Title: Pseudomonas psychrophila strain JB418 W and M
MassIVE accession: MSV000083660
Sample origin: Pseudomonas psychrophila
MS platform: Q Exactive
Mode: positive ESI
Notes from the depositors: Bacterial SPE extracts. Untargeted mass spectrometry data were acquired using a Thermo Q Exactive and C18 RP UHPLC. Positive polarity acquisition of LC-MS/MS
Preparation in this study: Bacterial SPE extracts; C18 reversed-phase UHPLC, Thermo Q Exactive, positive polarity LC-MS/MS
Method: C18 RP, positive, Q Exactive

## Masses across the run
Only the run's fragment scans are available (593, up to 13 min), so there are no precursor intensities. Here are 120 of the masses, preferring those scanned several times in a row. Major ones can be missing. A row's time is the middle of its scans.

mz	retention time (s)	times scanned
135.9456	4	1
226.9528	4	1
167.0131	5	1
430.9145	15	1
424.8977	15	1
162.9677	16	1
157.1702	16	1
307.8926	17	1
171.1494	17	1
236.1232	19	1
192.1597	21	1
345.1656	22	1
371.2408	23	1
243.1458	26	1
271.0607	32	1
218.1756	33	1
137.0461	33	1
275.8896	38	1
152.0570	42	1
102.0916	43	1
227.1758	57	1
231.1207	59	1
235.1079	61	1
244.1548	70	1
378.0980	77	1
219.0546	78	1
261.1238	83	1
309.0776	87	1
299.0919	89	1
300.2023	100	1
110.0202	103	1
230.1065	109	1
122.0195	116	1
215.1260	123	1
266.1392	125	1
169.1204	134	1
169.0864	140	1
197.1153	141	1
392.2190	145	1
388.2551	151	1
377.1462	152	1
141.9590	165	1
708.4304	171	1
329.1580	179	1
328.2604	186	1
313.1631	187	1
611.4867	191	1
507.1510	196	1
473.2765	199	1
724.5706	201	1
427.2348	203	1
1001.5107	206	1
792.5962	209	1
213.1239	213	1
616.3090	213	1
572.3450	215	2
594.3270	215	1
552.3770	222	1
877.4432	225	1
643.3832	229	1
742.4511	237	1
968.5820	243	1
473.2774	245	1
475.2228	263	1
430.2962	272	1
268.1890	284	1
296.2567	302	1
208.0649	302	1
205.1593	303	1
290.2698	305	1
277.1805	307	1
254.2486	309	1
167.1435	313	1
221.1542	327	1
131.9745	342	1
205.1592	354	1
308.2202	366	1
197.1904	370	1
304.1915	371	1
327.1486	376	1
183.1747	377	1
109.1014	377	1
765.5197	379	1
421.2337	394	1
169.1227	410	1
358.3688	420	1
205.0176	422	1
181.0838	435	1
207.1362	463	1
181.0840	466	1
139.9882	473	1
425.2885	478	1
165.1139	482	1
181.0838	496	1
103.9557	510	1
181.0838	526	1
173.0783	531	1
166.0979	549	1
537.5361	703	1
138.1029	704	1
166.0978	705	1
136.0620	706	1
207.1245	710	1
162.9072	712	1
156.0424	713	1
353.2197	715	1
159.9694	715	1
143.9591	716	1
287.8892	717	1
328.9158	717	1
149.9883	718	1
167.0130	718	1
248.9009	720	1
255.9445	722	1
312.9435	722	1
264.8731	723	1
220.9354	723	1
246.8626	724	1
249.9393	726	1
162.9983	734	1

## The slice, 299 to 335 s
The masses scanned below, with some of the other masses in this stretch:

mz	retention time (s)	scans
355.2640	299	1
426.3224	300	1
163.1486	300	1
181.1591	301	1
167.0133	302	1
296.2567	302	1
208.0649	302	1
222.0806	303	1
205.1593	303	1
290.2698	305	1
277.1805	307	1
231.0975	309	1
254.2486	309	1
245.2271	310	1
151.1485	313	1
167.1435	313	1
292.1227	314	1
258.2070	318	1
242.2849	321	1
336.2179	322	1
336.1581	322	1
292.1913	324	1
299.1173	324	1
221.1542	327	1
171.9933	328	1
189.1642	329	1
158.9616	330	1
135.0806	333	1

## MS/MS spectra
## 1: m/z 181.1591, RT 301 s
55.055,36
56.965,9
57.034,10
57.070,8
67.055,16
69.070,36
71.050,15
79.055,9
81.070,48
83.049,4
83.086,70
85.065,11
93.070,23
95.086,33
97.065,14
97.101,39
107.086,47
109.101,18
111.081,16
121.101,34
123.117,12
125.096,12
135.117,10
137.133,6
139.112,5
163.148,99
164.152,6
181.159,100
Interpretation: Ion formula C12H21O+; adduct and structure open.
Annotated peaks:
  55.055 = C4H7+
  57.034 = C3H5O+
  57.070 = C4H9+
  67.055 = C5H7+
  69.070 = C5H9+
  71.050 = C4H7O+
  79.055 = C6H7+
  81.070 = C6H9+
  83.049 = C5H7O+ (C7H14 lost)
  83.086 = C6H11+ (C6H10O lost)
  85.065 = C5H9O+ (C7H12 lost)
  93.070 = C7H9+ (C5H12O lost)
  95.086 = C7H11+ (C5H10O lost)
  97.065 = C6H9O+ (C6H12 lost)
  97.101 = C7H13+ (C5H8O lost)
  107.086 = C8H11+ (C4H10O lost)
  109.101 = C8H13+ (C4H8O lost)
  111.081 = C7H11O+ (C5H10 lost)
  121.101 = C9H13+ (C3H8O lost)
  123.117 = C9H15+ (C3H6O lost)
  125.096 = C8H13O+ (C4H8 lost)
  135.117 = C10H15+ (C2H6O lost)
  137.133 = C10H17+ (C2H4O lost)
  139.112 = C9H15O+ (C3H6 lost)
  163.148 = C12H19+ (H2O lost)
  181.159 = C12H21O+ (precursor)

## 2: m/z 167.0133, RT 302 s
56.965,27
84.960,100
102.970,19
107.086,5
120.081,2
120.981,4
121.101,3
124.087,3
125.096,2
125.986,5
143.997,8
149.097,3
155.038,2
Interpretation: Reads as calcium adduct ion (CaC5H7N2O2+).

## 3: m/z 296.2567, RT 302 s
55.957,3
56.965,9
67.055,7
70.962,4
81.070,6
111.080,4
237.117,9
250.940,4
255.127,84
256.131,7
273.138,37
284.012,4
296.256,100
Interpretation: Reads as inorganic or metal-containing ion. This scan alone may not settle the call.

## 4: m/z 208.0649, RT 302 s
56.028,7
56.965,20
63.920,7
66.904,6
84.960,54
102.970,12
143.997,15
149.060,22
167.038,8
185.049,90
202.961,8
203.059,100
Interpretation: Reads as calcium adduct ion (CaC9H14NO2+).

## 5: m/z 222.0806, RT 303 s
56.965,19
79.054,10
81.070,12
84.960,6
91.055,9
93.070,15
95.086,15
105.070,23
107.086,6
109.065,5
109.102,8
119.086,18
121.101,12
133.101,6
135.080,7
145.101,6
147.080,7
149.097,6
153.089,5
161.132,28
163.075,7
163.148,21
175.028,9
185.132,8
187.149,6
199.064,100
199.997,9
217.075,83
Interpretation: Low-mass fragments fit 149.097 C10H13O+, 145.101 C11H13+, 133.101 C10H13+, 119.086 C9H11+, 107.086 C8H11+, 105.070 C8H9+, 95.086 C7H11+, 93.070 C7H9+, 91.055 C7H7+, 81.070 C6H9+, 79.054 C6H7+.

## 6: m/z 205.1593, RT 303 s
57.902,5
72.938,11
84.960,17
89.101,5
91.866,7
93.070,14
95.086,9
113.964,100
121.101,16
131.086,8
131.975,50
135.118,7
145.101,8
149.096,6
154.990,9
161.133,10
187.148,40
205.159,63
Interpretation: Ion formula C14H21O+; adduct and structure open. Much of the strong signal is not assigned to this ion.

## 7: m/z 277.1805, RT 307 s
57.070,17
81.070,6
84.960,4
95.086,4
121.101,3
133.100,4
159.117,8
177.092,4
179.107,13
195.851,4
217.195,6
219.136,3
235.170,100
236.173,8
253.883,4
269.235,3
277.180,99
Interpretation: C17H25O3+; most likely C17H24O3 as [M+H]+. No structure assigned.
Ranked candidates for C17H24O3 [M+H]+:
  0.29 (2,6-ditert-butyl-4-formylphenyl) acetate, CC(=O)Oc1c(C(C)(C)C)cc(C=O)cc1C(C)(C)C
  0.05 (2,4-ditert-butyl-6-formylphenyl) acetate, CC(=O)Oc1c(C=O)cc(C(C)(C)C)cc1C(C)(C)C
  0.03 (3,6-ditert-butyl-2-formylphenyl) acetate, CC(=O)Oc1c(C(C)(C)C)ccc(C(C)(C)C)c1C=O
  0.03 CC(=O)OC=C1C=C(C(C)(C)C)C(=O)C(C(C)(C)C)=C1
  0.60 other
Annotated peaks:
  57.070 = C4H9+
  81.070 = C6H9+
  159.117 = C12H15+
  179.107 = C11H15O2+ (C6H10O lost)
  235.170 = C15H23O2+ (C2H2O lost)
  277.180 = C17H25O3+ (precursor)

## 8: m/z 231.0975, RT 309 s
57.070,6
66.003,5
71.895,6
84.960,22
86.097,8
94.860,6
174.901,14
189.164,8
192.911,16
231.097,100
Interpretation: Low-mass fragments fit 86.097 C5H12N+, 57.070 C4H9+.

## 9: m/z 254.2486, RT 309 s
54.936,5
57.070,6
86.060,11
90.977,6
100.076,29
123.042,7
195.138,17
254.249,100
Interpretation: Ion formula C16H32NO+; adduct and structure open.
Annotated peaks:
  57.070 = C4H9+
  86.060 = C4H8NO+
  100.076 = C5H10NO+
  254.249 = C16H32NO+ (precursor)

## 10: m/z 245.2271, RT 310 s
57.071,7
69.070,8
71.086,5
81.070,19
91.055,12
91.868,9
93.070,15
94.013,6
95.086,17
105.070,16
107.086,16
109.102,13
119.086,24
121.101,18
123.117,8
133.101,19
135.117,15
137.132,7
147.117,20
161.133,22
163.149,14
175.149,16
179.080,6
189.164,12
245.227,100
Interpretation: Ion formula C18H29+; adduct and structure open.
Annotated peaks:
  57.071 = C4H9+
  69.070 = C5H9+
  71.086 = C5H11+
  81.070 = C6H9+
  91.055 = C7H7+
  93.070 = C7H9+
  95.086 = C7H11+
  105.070 = C8H9+
  107.086 = C8H11+
  109.102 = C8H13+
  119.086 = C9H11+
  121.101 = C9H13+
  123.117 = C9H15+
  133.101 = C10H13+
  135.117 = C10H15+
  137.132 = C10H17+
  147.117 = C11H15+ (C7H14 lost)
  161.133 = C12H17+ (C6H12 lost)
  163.149 = C12H19+ (C6H10 lost)
  175.149 = C13H19+ (C5H10 lost)
  189.164 = C14H21+ (C4H8 lost)
  245.227 = C18H29+ (precursor)

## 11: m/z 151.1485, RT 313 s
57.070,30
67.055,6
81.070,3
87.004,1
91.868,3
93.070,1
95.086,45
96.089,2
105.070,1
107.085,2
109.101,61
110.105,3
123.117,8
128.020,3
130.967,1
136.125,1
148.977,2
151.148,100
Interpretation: Ion formula C11H19+; adduct and structure open.
Annotated peaks:
  57.070 = C4H9+ (C7H10 lost)
  67.055 = C5H7+ (C6H12 lost)
  81.070 = C6H9+ (C5H10 lost)
  95.086 = C7H11+ (C4H8 lost)
  109.101 = C8H13+ (C3H6 lost)
  123.117 = C9H15+ (C2H4 lost)
  151.148 = C11H19+ (precursor)

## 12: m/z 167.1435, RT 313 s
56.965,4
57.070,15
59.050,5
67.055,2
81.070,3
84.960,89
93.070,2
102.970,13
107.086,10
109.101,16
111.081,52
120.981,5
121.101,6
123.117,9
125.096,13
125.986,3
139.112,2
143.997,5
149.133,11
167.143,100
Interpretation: C11H19O+; most likely C11H18O as [M+H]+. No structure assigned.
Annotated peaks:
  57.070 = C4H9+
  59.050 = C3H7O+
  107.086 = C8H11+ (C3H8O lost)
  109.101 = C8H13+ (C3H6O lost)
  111.081 = C7H11O+ (C4H8 lost)
  121.101 = C9H13+ (C2H6O lost)
  123.117 = C9H15+ (C2H4O lost)
  125.096 = C8H13O+ (C3H6 lost)
  149.133 = C11H17+ (H2O lost)
  167.143 = C11H19O+ (precursor)

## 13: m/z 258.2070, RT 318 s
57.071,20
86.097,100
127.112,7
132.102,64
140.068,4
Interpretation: Tentatively Leu-C8:0, CCCCCCCC(=O)NC(CC(C)C)C(=O)O or a related isomer (C14H27NO3, [M+H]+). Likely class: Carboxylic acids and derivatives.
Annotated peaks:
  57.071 = C4H9+
  86.097 = C5H12N+
  127.112 = C8H15O+
  132.102 = C6H14NO2+

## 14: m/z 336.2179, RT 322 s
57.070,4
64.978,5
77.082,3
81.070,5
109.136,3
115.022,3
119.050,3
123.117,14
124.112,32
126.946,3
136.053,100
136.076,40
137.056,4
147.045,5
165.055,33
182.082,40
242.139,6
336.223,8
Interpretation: Tentatively C10:0 N-Acyl Tyrosine, CCCCCCCCCC(=O)NC(Cc1ccc(O)cc1)C(=O)O (C19H29NO4, [M+H]+).
Ranked candidates for C19H29NO4 [M+H]+:
  0.66 C10:0 N-Acyl Tyrosine, CCCCCCCCCC(=O)NC(Cc1ccc(O)cc1)C(=O)O
  0.34 other
Annotated peaks:
  57.070 = C4H9+
  81.070 = C6H9+
  123.117 = C9H15+
  124.112 = C8H14N+
  136.053 = C8H8O2+•
  136.076 = C8H10NO+
  147.045 = C9H7O2+
  165.055 = C9H9O3+
  182.082 = C9H12NO3+
  242.139 = C12H20NO4+ (C7H10 lost)

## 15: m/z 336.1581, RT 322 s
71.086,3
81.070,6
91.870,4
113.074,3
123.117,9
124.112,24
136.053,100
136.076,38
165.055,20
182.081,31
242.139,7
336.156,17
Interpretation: Best ion formula, uncertain: C15H27ClNO5+.
Ranked candidates for C15H26ClNO5 [M+H]+:
  0.15 CC1(C)CC(OC(=O)CCC(=O)O)CC(C)(C)N1OCCCl (in silico)
  0.85 other
Annotated peaks:
  81.070 = C6H9+
  123.117 = C9H15+
  124.112 = C8H14N+
  136.053 = C5H11ClNO+
  136.076 = C8H10NO+
  165.055 = C9H9O3+
  182.081 = C9H12NO3+
  242.139 = C12H20NO4+ (C3H7ClO lost)
  336.156 = C15H27ClNO5+ (precursor)

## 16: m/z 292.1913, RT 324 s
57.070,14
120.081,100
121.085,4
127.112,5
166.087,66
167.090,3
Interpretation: [M+H]+, C17H25NO3, C(=O)(O)C(Cc1ccccc1)NC(=O)CCCCCCC, Phe-C8:0 [level 2].
Annotated peaks:
  57.070 = C4H9+ from *CCCC
  120.081 = C8H10N+ phenylalanine immonium
  127.112 = C8H15O+ from *C(=O)CCCCCCC
  166.087 = C9H12NO2+ from *NC(Cc1ccccc1)C(=O)O

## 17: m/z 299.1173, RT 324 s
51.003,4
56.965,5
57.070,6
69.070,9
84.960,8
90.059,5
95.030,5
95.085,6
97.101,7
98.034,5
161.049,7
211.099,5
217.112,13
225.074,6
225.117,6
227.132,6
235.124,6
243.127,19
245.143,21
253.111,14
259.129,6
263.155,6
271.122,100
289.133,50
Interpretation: Reads as calcium adduct ion (CaC13H23O5+).

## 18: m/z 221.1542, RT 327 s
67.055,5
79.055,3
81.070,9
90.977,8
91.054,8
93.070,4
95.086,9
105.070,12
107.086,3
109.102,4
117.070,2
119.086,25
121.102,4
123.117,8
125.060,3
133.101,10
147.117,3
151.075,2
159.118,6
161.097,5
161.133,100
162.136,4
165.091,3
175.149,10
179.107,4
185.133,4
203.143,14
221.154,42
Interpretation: C14H21O2+; most likely C14H20O2 as [M+H]+. No structure assigned.
Annotated peaks:
  67.055 = C5H7+
  81.070 = C6H9+
  91.054 = C7H7+
  93.070 = C7H9+
  95.086 = C7H11+
  105.070 = C8H9+
  119.086 = C9H11+
  123.117 = C9H15+ (C5H6O2 lost)
  133.101 = C10H13+ (C4H8O2 lost)
  159.118 = C12H15+ (C2H6O2 lost)
  161.097 = C11H13O+ (C3H8O lost)
  161.133 = C12H17+ (C2H4O2 lost)
  175.149 = C13H19+ (CH2O2 lost)
  185.133 = C14H17+ (2 H2O lost)
  203.143 = C14H19O+ (H2O lost)
  221.154 = C14H21O2+ (precursor)

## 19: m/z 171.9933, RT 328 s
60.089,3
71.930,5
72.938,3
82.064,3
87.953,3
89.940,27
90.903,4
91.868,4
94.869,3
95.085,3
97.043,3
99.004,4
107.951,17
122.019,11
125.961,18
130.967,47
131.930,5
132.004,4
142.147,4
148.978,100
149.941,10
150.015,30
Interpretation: Reads as inorganic or metal-containing ion.

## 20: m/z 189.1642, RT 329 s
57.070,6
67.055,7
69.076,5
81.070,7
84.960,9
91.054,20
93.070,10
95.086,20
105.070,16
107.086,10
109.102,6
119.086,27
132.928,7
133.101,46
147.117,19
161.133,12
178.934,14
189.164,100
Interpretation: Ion formula C14H21+; adduct and structure open.
Ranked candidates for C14H22O [M+H-H2O]+:
  0.09 C=C(C)C1CCC2(C)CCC(O)C=C2C1
  0.03 CC1(O)CCC2C=CCC3C(C21)C3(C)C (in silico)
  0.03 CC1=CC2(C=CC(C)O2)C(C(C)C)CC1
  0.85 other
Annotated peaks:
  57.070 = C4H9+
  67.055 = C5H7+
  81.070 = C6H9+
  91.054 = C7H7+ (C7H14 lost)
  93.070 = C7H9+ (C7H12 lost)
  95.086 = C7H11+ (C7H10 lost)
  105.070 = C8H9+ (C6H12 lost)
  107.086 = C8H11+ (C6H10 lost)
  109.102 = C8H13+ (C6H8 lost)
  119.086 = C9H11+ (C5H10 lost)
  133.101 = C10H13+ (C4H8 lost)
  147.117 = C11H15+ (C3H6 lost)
  161.133 = C12H17+ (C2H4 lost)
  189.164 = C14H21+ (precursor)

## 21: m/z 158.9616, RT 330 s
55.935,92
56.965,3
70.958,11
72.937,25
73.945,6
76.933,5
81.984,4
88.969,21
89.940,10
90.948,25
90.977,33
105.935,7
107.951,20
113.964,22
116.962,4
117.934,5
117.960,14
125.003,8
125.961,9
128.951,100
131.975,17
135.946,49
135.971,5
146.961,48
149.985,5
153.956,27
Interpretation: Reads as salt cluster ion.

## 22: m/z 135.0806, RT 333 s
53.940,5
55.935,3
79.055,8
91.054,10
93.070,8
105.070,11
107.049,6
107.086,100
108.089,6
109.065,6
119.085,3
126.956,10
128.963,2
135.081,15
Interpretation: C9H11O+; most likely C9H10O as [M+H]+. No structure assigned.
Ranked candidates for C9H10O [M+H]+:
  0.15 3,4-Dimethylbenzaldehyde, Cc1ccc(C=O)cc1C
  0.07 2,4-Dimethylbenzaldehyde, Cc1ccc(C=O)c(C)c1
  0.04 3,5-Dimethylbenzaldehyde, Cc1cc(C)cc(C=O)c1
  0.74 other
Annotated peaks:
  79.055 = C6H7+ (C3H4O lost)
  91.054 = C7H7+ (C2H4O lost)
  93.070 = C7H9+ (C2H2O lost)
  105.070 = C8H9+ (CH2O lost)
  107.049 = C7H7O+ (C2H4 lost)
  107.086 = C8H11+ (CO lost)
  109.065 = C7H9O+ (C2H2 lost)
  135.081 = C9H11O+ (precursor)

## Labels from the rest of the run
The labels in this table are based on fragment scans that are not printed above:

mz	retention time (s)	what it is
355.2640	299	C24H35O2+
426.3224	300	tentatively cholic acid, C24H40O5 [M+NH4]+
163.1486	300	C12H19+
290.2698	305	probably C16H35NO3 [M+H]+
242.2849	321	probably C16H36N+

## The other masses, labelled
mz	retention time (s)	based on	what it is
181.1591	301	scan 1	C12H21O+
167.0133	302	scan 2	probably a calcium adduct ion
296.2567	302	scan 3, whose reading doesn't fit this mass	unknown
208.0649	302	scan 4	probably a calcium adduct ion
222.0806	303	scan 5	unknown
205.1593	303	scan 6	probably C14H21O+ (the spectrum may be mixed)
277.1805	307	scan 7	probably C17H24O3 [M+H]+
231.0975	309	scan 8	unknown
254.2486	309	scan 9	C16H32NO+
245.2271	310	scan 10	C18H29+
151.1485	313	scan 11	C11H19+
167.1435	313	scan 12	probably C11H18O [M+H]+
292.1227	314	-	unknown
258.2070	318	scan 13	tentatively Leu-C8:0 or an isomer, C14H27NO3 [M+H]+
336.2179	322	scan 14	tentatively C10:0 N-Acyl Tyrosine, C19H29NO4 [M+H]+
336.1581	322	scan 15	tentatively C15H27ClNO5+
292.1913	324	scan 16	putatively Phe-C8:0, C17H25NO3 [M+H]+
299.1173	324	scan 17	probably a calcium adduct ion
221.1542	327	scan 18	probably C14H20O2 [M+H]+
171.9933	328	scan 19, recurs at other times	probably an inorganic or metal-containing ion (perhaps background, or a peak's tail)
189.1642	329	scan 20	C14H21+
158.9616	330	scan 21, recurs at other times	probably a salt cluster ion (perhaps background, or a peak's tail)
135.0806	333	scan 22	probably C9H10O [M+H]+